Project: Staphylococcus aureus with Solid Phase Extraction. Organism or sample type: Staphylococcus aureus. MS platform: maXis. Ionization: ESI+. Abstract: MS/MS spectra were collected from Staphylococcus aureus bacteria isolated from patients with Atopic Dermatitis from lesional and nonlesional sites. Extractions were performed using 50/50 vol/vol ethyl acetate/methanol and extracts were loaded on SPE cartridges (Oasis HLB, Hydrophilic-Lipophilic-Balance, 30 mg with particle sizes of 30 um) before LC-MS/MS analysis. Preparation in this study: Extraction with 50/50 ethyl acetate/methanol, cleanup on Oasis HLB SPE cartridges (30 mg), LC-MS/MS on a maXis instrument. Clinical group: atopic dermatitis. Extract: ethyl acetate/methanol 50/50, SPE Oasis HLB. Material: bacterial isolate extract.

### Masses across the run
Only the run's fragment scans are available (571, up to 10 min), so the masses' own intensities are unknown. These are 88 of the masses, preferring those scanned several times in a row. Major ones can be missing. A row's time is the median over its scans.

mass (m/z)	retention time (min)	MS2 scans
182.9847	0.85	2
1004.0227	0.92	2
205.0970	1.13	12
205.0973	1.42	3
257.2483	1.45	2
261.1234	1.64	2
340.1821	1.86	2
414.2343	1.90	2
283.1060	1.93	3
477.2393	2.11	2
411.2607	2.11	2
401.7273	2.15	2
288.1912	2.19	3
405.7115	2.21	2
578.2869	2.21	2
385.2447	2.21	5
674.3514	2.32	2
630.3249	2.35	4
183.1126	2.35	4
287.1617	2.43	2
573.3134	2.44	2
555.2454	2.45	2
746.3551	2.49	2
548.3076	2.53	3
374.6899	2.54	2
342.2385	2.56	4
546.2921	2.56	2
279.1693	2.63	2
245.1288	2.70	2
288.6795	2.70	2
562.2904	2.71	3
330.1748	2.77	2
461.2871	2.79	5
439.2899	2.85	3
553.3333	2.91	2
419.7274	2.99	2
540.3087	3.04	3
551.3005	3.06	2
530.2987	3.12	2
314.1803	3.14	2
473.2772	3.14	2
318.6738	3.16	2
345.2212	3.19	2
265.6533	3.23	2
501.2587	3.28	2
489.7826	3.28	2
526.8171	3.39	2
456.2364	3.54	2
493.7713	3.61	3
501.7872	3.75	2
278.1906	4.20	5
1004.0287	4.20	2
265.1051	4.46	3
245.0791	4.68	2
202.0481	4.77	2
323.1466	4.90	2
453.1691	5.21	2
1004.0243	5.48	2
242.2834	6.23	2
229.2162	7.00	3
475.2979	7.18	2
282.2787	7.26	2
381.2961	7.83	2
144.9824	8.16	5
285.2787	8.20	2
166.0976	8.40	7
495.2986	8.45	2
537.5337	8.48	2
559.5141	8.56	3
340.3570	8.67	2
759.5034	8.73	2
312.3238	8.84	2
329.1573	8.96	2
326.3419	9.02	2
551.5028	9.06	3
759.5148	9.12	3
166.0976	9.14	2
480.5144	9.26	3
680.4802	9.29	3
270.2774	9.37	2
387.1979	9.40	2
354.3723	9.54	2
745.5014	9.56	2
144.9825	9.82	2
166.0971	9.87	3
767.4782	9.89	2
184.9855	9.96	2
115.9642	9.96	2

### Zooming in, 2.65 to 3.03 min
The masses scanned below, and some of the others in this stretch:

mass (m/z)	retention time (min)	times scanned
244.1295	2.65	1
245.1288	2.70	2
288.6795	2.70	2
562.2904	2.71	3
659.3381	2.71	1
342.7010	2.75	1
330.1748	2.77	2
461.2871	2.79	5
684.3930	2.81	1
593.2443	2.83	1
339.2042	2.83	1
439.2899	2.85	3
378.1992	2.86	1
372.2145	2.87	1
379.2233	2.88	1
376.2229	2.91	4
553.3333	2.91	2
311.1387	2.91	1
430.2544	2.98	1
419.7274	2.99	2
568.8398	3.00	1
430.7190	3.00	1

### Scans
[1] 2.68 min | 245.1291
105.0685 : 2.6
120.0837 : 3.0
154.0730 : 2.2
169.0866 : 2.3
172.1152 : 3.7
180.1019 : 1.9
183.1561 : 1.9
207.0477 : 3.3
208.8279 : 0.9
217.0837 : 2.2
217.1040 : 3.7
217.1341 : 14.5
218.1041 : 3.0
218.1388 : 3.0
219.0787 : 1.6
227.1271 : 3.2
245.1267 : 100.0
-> Composition C14H17N2O2+; not identified further. A better scan would help confirm this. Estimated probability 0.95.
Structure candidates for C14H16N2O2 [M+H]+, most likely first:
  cyclo(L-Phe-D-Pro), O=C1NC(Cc2ccccc2)C(=O)N2CCCC12 (0.34)
  none of these (0.66)
Peaks:
  245.1267 C14H17N2O2+ precursor
  217.1341 C13H17N2O+ loss of CO
  180.1019 C10H14NO2+ loss of C4H3N
  105.0685 C8H9+

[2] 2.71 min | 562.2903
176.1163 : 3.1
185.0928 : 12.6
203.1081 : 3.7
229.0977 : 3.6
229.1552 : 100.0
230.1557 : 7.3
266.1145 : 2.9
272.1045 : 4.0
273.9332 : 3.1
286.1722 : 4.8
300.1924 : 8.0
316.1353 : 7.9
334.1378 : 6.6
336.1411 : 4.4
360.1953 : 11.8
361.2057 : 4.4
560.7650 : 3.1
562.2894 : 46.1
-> Likely formula C24H43N5O8S ([M+H]+, ion C24H44N5O8S+). Estimated probability 0.85.
Peaks:
  562.2894 C24H44N5O8S+ precursor
  316.1353 C14H22NO7+
  229.1552 C11H21N2O3+
  185.0928 C8H13N2O3+

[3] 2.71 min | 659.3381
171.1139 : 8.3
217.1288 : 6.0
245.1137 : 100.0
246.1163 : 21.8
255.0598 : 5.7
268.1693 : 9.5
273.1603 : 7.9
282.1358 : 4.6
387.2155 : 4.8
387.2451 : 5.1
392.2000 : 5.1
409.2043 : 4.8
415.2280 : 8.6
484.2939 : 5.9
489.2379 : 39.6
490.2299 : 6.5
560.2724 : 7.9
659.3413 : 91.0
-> [M+H]+ of C32H46N6O9; probably CC(NC(=O)C(N)C(C)C)C(=O)N1CCCC1C(=O)NC(Cc1ccccc1)C(=O)N1CCCC1C(=O)NC(CCC(=O)O)C(=O)O or a near isomer. Estimated probability 0.75. Likely class: Carboxylic acids and derivatives.
Peaks:
  659.3413 C32H47N6O9+ precursor
  560.2724 C27H38N5O8+ loss of C5H9NO
  490.2299 C23H32N5O7+
  392.2000 C16H30N3O8+
  268.1693 C18H22NO+
  217.1288 C8H17N4O3+
  171.1139 C8H15N2O2+

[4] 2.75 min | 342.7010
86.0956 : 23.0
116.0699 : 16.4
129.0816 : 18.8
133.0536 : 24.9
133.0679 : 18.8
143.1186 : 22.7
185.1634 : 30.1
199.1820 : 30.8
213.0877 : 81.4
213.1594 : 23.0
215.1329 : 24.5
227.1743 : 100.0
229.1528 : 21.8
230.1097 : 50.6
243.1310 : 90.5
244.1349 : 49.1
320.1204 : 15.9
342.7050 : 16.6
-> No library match. No formula scored well. Low-mass fragments fit 116.0699 C5H10NO2+, 86.0956 C5H12N+. Possible markers: 86.0956 (leucine or isoleucine immonium).

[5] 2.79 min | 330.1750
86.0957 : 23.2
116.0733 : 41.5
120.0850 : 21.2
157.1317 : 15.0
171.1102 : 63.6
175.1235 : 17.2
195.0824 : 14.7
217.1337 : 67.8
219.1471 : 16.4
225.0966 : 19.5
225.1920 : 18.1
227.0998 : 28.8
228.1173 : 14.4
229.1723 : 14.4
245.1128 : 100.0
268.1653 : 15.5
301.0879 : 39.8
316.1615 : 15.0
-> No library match. No formula scored well. Low-mass fragments fit 86.0957 C5H12N+. Possible markers: 86.0957 (leucine or isoleucine immonium).

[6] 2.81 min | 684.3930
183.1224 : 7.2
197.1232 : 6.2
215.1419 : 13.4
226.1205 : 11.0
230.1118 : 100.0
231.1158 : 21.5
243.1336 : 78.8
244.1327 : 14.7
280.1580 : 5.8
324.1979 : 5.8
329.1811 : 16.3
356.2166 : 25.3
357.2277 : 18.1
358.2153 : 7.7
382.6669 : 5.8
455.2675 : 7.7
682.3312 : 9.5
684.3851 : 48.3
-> Likely formula C31H53N7O10 ([M+H]+, ion C31H54N7O10+). A better scan would help confirm this. Estimated probability 0.86.
Peaks:
  684.3851 C31H54N7O10+ precursor
  455.2675 C18H39N4O9+
  280.1580 C9H22N5O5+
  226.1205 C15H16NO+
  215.1419 C15H19O+
  197.1232 C5H17N4O4+
  183.1224 C8H15N4O+

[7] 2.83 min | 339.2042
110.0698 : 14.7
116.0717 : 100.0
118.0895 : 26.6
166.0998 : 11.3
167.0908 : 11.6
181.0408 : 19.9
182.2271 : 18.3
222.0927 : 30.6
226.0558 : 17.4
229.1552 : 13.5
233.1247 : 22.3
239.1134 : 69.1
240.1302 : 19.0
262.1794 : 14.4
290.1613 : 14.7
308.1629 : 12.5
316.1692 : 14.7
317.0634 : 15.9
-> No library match. No formula scored well. Losses from the precursor: CH5N to 308.1629. Low-mass fragments fit 116.0717 C5H10NO2+.

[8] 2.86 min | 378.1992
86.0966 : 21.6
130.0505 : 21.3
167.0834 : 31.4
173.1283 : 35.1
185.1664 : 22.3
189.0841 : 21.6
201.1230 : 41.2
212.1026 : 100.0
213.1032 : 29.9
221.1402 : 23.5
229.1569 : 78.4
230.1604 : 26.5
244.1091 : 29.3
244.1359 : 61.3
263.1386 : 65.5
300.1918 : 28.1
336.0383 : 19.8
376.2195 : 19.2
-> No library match. No formula scored well. Low-mass fragments fit 86.0966 C5H12N+. Possible markers: 86.0966 (leucine or isoleucine immonium).

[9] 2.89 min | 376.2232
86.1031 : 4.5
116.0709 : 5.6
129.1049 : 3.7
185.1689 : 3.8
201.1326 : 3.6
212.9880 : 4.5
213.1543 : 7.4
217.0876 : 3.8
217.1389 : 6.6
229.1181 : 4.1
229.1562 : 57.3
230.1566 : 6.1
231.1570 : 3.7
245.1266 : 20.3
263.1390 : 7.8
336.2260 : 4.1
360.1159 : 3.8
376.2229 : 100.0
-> Best ion formula, uncertain: C20H30N3O4+. Estimated probability 0.58.
Structure candidates for C20H29N3O4 [M+H]+, most likely first:
  Phe-Pro-Ile, CCC(C)C(NC(=O)C1CCCN1C(=O)C(N)Cc1ccccc1)C(=O)O (0.38)
  CC(C)C(NC(=O)C1CCN(C(=O)C(N)Cc2ccccc2)CC1)C(=O)O (0.07)
  none of these (0.55)
Peaks:
  376.2229 C20H30N3O4+ precursor
  245.1266 C14H17N2O2+
  231.1570 C12H23O4+
  229.1181 C10H17N2O4+
  217.0876 C13H13O3+
  116.0709 C5H10NO2+

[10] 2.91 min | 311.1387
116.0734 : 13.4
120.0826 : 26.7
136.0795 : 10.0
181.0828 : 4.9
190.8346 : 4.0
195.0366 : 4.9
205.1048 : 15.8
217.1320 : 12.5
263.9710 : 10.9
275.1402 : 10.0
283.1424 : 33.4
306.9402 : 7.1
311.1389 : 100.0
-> Best ion formula, uncertain: C18H19N2O3+. A better scan would help confirm this.

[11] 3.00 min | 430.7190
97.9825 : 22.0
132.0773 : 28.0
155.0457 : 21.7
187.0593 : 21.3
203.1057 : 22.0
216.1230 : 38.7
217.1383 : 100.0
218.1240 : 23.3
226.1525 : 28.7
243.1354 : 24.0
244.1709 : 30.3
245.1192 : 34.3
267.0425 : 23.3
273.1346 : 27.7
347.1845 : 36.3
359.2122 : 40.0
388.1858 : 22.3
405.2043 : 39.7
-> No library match. No formula scored well.

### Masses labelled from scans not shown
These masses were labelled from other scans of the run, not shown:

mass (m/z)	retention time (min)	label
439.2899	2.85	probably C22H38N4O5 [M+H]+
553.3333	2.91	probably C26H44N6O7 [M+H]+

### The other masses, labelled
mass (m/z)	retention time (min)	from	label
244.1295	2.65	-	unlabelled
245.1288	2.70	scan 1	probably C14H17N2O2+
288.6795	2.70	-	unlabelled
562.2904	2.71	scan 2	probably C24H43N5O8S [M+H]+
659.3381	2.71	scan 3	likely CC(NC(=O)C(N)C(C)C)C(=O)N1CCCC1C(=O)NC(Cc1ccccc1)C(=O)N1CCCC1C(=O)NC(CCC(=O)O)C(=O)O or an isomer, C32H46N6O9 [M+H]+
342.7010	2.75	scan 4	unlabelled
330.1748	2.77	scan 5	unlabelled
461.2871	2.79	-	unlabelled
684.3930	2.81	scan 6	probably C31H53N7O10 [M+H]+
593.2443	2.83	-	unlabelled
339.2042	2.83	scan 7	unlabelled
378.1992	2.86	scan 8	unlabelled
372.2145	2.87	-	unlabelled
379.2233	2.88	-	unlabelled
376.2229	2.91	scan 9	tentatively C20H30N3O4+
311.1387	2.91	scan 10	tentatively C18H19N2O3+
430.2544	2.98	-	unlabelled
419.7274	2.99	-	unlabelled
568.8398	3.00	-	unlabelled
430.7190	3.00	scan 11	unlabelled